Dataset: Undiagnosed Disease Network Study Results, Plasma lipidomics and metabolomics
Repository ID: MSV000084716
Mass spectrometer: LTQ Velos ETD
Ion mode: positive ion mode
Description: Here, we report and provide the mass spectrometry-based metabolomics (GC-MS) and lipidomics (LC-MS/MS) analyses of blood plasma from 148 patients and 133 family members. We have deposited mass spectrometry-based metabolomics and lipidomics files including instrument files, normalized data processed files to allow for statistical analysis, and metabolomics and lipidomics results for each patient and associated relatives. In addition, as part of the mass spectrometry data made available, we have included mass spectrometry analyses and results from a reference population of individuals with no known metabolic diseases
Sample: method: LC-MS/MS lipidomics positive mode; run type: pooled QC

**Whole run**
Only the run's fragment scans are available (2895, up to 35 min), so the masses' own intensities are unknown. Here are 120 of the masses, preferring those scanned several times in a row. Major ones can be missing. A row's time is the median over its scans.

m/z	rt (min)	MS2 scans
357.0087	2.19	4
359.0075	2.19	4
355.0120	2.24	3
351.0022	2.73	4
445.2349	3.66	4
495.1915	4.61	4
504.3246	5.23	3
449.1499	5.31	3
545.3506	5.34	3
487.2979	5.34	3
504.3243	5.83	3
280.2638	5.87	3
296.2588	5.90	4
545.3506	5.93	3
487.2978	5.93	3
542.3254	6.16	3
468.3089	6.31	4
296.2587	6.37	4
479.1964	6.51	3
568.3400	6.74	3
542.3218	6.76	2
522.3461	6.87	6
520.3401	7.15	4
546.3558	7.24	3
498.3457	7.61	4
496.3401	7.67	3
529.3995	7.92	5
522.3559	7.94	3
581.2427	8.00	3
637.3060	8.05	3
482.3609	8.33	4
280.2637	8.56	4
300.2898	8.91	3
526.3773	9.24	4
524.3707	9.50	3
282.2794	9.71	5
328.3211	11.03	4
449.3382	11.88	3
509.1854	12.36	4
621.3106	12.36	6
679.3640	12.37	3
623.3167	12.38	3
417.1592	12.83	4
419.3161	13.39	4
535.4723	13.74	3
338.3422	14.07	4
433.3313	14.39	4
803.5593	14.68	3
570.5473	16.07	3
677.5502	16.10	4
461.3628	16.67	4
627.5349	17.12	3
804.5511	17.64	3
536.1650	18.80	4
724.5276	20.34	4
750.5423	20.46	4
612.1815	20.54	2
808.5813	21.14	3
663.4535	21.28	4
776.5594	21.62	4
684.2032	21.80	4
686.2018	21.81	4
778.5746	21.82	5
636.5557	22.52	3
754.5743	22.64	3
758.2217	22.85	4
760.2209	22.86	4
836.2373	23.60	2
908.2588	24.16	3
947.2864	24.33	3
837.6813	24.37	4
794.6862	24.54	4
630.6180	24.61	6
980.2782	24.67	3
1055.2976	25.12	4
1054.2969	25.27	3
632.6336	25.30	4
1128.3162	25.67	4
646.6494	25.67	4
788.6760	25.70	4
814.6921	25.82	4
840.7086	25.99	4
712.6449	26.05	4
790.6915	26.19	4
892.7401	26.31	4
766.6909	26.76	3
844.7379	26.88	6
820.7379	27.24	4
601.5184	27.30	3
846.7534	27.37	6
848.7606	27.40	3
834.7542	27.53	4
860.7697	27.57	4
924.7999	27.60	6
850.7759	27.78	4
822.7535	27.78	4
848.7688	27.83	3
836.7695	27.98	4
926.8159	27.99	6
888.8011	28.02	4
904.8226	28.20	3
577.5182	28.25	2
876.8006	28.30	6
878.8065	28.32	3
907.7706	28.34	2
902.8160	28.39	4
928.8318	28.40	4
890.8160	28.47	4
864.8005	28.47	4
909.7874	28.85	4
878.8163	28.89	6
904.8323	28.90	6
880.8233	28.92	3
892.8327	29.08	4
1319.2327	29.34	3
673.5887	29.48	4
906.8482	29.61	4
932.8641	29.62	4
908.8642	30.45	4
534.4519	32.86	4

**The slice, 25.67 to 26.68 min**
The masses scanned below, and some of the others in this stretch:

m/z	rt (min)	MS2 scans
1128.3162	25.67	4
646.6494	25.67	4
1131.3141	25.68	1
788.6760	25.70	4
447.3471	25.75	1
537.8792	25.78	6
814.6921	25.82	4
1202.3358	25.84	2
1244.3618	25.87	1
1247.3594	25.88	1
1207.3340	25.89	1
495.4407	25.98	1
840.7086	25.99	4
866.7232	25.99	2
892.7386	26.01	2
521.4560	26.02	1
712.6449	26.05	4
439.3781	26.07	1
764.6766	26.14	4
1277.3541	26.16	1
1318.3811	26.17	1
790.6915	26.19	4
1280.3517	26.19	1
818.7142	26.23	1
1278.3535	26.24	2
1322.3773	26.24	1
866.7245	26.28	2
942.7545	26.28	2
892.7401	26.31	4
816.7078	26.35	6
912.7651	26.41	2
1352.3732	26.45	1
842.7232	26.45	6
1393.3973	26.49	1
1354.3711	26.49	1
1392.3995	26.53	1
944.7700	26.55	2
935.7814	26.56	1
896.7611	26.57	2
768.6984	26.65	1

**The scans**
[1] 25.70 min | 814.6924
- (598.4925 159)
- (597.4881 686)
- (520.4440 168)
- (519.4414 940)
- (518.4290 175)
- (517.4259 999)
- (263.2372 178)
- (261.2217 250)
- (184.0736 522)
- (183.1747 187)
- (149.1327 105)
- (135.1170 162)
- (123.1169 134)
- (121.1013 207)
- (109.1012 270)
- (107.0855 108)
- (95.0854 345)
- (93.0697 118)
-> [M+NH4]+ of TG 48:5, C51H88O6 (rule-based lipid annotation).
Assigned peaks: 93.0697: C7H9+; 95.0854: C7H11+; 107.0855: C8H11+; 109.1012: C8H13+; 121.1013: C9H13+; 123.1169: C9H15+; 135.1170: C10H15+; 149.1327: C11H17+; 183.1747: C12H23O+; 261.2217: C18H29O+; 263.2372: C18H31O+; 517.4259: C33H57O4+; 519.4414: C33H59O4+; 597.4881: C39H65O4+

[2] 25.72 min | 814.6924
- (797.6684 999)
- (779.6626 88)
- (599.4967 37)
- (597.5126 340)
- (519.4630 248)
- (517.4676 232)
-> Composition C51H92NO6+; not identified further. Estimated probability 0.91.
Assigned peaks: 519.4630: C30H63O6+; 597.5126: C39H67NO3+•; 797.6684: C51H89O6+ loss of NH3

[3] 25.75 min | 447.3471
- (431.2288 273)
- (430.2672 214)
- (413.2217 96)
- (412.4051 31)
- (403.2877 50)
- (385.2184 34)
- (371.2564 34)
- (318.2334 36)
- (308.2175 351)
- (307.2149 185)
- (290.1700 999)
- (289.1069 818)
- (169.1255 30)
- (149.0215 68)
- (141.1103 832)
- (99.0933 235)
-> Best ion formula, uncertain: C28H47O4+. A better scan would help confirm this. Some main peaks are unassigned, so the spectrum may be mixed.

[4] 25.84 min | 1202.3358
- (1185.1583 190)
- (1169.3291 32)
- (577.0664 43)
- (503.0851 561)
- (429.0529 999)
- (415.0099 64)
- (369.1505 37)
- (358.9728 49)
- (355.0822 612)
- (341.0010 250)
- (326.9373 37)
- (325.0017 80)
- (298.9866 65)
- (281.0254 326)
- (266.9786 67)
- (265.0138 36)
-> Reads as siloxane background ion. A better scan would help confirm this. Estimated probability 0.93.

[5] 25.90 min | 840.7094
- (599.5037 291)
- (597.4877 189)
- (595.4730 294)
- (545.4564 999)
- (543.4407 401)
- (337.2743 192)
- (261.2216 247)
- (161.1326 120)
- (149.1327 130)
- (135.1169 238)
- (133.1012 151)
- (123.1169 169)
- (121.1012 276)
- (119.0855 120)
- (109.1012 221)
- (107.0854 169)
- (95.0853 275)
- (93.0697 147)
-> Lipid: TG 50:6 (C53H90O6, [M+NH4]+).
Assigned peaks: 93.0697: C7H9+; 95.0853: C7H11+; 107.0854: C8H11+; 109.1012: C8H13+; 119.0855: C9H11+; 121.1012: C9H13+; 123.1169: C9H15+; 133.1012: C10H13+; 135.1169: C10H15+; 149.1327: C11H17+; 161.1326: C12H17+; 261.2216: C18H29O+; 337.2743: C21H37O3+; 543.4407: C35H59O4+; 545.4564: C35H61O4+; 595.4730: C39H63O4+; 597.4877: C39H65O4+; 599.5037: C39H67O4+

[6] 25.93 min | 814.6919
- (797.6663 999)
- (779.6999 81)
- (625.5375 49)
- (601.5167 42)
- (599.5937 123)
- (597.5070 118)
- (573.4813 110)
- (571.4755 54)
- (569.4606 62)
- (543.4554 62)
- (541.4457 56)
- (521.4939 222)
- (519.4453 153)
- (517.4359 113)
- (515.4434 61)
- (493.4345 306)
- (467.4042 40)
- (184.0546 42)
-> Best ion formula, uncertain: C51H92NO6+.
Assigned peaks: 515.4434: C34H59O3+; 521.4939: C34H65O3+; 541.4457: C32H61O6+; 597.5070: C36H69O6+; 601.5167: C39H69O4+; 625.5375: C38H73O6+; 797.6663: C51H89O6+ loss of NH3

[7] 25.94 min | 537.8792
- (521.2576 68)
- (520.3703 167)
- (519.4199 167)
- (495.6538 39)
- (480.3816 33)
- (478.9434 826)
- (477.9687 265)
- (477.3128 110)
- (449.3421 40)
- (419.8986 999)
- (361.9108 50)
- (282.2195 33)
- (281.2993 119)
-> Reads as inorganic or metal-containing ion. Estimated probability 0.80.

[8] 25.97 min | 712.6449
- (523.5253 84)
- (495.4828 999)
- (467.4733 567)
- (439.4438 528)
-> Composition C43H86NO6+; not identified further. A better scan would help confirm this.

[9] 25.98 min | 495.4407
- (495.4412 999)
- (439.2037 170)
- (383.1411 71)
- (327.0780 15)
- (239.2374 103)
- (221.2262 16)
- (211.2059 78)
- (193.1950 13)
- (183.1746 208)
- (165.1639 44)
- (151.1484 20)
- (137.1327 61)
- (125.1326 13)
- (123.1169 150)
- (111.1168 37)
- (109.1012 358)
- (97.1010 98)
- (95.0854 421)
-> Best ion formula, uncertain: C31H59O4+.
Assigned peaks: 95.0854: C7H11+; 97.1010: C7H13+; 109.1012: C8H13+; 111.1168: C8H15+; 123.1169: C9H15+; 137.1327: C10H17+; 151.1484: C11H19+; 165.1639: C12H21+; 183.1746: C12H23O+; 211.2059: C14H27O+; 239.2374: C16H31O+; 495.4412: precursor

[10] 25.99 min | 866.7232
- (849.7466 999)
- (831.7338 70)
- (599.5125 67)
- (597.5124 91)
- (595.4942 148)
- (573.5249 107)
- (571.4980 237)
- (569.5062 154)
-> Best ion formula, uncertain: C55H96NO6+. Some main peaks are unassigned, so the spectrum may be mixed.

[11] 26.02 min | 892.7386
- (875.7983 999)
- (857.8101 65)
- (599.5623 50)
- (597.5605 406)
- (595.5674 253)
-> Best ion formula, uncertain: C57H98NO6+. Some main peaks are unassigned, so the spectrum may be mixed.

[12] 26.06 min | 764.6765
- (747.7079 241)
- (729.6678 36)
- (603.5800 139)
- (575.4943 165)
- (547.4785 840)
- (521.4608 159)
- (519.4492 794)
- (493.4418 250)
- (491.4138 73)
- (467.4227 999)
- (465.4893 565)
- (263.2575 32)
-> Composition C47H90NO6+; not identified further. Estimated probability 0.92. Likely class: Glycerolipids.

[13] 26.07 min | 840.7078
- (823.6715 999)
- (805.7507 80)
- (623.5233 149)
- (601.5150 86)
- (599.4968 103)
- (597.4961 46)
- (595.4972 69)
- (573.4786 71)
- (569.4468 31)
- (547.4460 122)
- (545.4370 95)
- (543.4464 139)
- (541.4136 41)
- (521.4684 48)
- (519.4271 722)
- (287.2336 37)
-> Composition C53H94NO6+; not identified further.

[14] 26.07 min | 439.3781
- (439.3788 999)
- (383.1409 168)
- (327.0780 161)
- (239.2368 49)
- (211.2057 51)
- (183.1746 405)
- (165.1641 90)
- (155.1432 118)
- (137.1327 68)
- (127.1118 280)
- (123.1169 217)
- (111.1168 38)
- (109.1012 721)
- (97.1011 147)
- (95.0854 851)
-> Best ion formula, uncertain: C27H51O4+. Estimated probability 0.80. Likely class: Glycerolipids.
Assigned peaks: 95.0854: C7H11+; 97.1011: C7H13+; 109.1012: C8H13+; 111.1168: C8H15+; 123.1169: C9H15+; 127.1118: C8H15O+; 137.1327: C10H17+; 155.1432: C10H19O+; 165.1641: C12H21+; 183.1746: C12H23O+; 211.2057: C14H27O+; 239.2368: C16H31O+; 439.3788: precursor

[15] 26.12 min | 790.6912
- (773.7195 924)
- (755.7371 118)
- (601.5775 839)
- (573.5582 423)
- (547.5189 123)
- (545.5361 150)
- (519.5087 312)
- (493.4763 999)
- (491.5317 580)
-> Composition C49H92NO6+; not identified further. A better scan would help confirm this.

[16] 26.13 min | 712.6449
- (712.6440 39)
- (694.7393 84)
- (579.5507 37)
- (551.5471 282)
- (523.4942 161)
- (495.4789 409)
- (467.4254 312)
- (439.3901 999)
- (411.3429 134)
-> Best ion formula, uncertain: C43H86NO6+.

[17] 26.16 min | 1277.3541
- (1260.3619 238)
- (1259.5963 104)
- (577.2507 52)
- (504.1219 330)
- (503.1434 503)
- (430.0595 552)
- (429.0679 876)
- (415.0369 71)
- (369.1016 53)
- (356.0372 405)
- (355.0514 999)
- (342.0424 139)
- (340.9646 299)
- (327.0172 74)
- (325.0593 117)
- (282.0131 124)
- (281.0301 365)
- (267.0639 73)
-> Reads as siloxane background ion. A better scan would help confirm this. Estimated probability 0.93.

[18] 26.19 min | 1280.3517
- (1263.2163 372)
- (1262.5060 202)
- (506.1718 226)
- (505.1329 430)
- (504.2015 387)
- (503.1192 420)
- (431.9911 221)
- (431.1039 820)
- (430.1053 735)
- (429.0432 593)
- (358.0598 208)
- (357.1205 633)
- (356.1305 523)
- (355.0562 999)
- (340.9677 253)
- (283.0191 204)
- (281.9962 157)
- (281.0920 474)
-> Reads as siloxane background ion. A better scan would help confirm this. Estimated probability 0.93.

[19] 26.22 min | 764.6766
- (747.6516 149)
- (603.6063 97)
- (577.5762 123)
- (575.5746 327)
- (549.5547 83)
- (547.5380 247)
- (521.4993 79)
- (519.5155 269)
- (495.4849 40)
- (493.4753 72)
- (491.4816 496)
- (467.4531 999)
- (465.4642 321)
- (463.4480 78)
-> Best ion formula, uncertain: C47H90NO6+. Estimated probability 0.64.
Assigned peaks: 465.4642: C31H61O2+; 491.4816: C33H63O2+; 519.5155: C35H67O2+; 575.5746: C39H75O2+; 603.6063: C41H79O2+; 747.6516: C47H87O6+ loss of NH3

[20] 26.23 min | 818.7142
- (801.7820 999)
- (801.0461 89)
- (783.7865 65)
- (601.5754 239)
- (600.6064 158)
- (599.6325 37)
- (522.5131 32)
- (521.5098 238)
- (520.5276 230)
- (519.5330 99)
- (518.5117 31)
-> Best ion formula, uncertain: C51H94NO6+. What was isolated is the M+2 isotope of that ion.

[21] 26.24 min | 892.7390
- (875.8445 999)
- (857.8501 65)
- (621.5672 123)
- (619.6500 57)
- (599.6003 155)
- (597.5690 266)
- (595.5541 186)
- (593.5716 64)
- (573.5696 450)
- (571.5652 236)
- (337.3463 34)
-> Composition C57H98NO6+; not identified further. A better scan would help confirm this.

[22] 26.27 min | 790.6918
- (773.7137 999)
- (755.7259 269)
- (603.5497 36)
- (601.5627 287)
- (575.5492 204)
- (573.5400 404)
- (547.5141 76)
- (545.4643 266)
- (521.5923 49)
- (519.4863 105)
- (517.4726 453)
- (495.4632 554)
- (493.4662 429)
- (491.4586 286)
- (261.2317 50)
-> Best ion formula, uncertain: C49H92NO6+.

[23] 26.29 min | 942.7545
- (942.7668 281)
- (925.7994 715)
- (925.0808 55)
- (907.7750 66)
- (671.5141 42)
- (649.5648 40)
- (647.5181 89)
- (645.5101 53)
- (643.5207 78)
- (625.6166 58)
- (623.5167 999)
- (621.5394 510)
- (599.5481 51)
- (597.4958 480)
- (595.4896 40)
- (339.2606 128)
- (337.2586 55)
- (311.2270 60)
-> Best ion formula, uncertain: C61H100NO6+. Estimated probability 0.80. Likely class: Glycerolipids.
Assigned peaks: 337.2586: C17H37O6+; 595.4896: C43H63O+; 621.5394: C46H69+; 623.5167: C45H67O+; 645.5101: C40H69O6+

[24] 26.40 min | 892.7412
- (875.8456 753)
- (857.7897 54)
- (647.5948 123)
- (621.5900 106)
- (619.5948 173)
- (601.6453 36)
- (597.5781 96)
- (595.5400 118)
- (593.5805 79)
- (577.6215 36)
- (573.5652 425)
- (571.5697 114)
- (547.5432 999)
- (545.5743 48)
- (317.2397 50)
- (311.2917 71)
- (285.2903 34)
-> Composition C57H98NO6+; not identified further. A better scan would help confirm this.

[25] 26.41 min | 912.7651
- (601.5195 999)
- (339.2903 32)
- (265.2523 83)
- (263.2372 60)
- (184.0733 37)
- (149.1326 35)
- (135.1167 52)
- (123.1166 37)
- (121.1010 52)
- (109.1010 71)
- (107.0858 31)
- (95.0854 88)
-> Best ion formula, uncertain: C57H102NO7+.
Assigned peaks: 95.0854: C7H11+; 109.1010: C8H13+; 121.1010: C9H13+; 135.1167: C10H15+; 263.2372: C18H31O+; 265.2523: C18H33O+; 601.5195: C39H69O4+

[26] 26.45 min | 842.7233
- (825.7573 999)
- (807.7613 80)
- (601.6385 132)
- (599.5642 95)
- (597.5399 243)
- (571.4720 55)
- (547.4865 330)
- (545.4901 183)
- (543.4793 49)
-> Best ion formula, uncertain: C53H96NO6+. Some main peaks are unassigned, so the spectrum may be mixed.

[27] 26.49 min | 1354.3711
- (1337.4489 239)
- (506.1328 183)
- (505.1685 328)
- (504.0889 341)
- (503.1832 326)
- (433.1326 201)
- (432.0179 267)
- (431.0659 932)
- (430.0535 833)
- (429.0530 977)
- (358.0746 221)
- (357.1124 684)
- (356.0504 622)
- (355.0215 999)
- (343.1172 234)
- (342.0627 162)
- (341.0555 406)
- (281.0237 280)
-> Reads as siloxane background ion. A better scan would help confirm this. Estimated probability 0.93.

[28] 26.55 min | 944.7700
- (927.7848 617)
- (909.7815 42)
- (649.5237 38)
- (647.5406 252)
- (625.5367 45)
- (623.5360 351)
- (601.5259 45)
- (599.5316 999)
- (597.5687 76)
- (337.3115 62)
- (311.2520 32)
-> Composition C61H102NO6+; not identified further. A better scan would help confirm this.

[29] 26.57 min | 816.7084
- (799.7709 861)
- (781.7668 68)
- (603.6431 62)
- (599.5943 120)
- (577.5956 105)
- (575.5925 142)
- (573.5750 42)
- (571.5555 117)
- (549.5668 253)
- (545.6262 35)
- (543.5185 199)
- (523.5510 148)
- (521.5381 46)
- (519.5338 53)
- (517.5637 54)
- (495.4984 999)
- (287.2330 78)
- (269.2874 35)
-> Best ion formula, uncertain: C51H94NO6+.

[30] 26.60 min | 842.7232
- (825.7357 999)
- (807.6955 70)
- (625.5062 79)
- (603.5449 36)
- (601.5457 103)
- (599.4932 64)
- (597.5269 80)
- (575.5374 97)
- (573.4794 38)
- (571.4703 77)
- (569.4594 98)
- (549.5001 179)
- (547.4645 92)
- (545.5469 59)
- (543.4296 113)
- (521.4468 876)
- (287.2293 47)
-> Best ion formula, uncertain: C53H96NO6+.

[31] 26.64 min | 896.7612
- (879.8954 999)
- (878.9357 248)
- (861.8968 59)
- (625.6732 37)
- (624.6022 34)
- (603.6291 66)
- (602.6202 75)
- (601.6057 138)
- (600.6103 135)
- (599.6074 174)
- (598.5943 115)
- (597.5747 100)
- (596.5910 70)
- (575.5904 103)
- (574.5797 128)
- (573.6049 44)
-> Composition C57H100NO6+; not identified further. What was isolated is the M+2 isotope of that ion.

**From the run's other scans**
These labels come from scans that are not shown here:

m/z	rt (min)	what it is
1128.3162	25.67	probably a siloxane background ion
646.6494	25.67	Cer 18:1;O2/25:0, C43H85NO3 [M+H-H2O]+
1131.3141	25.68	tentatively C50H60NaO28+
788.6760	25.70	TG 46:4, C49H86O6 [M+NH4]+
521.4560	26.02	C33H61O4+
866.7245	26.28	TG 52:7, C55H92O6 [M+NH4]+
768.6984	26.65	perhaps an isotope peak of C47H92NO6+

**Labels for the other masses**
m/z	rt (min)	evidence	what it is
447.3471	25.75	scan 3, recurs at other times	tentatively C28H47O4+ (the spectrum may be mixed) (perhaps background, or a peak's tail)
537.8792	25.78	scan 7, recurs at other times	probably an inorganic or metal-containing ion (perhaps background, or a peak's tail)
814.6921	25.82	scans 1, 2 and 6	TG 48:5, C51H88O6 [M+NH4]+
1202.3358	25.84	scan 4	probably a siloxane background ion
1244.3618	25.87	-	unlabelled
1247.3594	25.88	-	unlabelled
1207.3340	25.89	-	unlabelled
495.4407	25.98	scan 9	tentatively C31H59O4+
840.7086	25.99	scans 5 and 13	TG 50:6, C53H90O6 [M+NH4]+
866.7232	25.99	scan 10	tentatively C55H96NO6+ (the spectrum may be mixed)
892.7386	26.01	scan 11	tentatively C57H98NO6+ (the spectrum may be mixed)
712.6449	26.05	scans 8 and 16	probably C43H86NO6+
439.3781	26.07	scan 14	tentatively C27H51O4+
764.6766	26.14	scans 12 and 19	C47H90NO6+
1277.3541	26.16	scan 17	probably a siloxane background ion
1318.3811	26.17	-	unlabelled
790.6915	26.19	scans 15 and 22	probably C49H92NO6+
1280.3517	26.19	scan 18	probably a siloxane background ion
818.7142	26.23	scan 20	perhaps an isotope peak of C51H94NO6+
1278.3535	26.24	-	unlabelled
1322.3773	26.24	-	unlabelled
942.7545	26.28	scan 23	tentatively C61H100NO6+
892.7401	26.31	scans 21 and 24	probably C57H98NO6+
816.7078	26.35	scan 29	tentatively C51H94NO6+
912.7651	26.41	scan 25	tentatively C57H102NO7+
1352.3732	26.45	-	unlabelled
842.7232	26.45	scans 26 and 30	tentatively C53H96NO6+ (the spectrum may be mixed)
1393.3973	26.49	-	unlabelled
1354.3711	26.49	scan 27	probably a siloxane background ion
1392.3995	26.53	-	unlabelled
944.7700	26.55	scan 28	probably C61H102NO6+
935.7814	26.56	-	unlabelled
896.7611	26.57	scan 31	perhaps an isotope peak of C57H100NO6+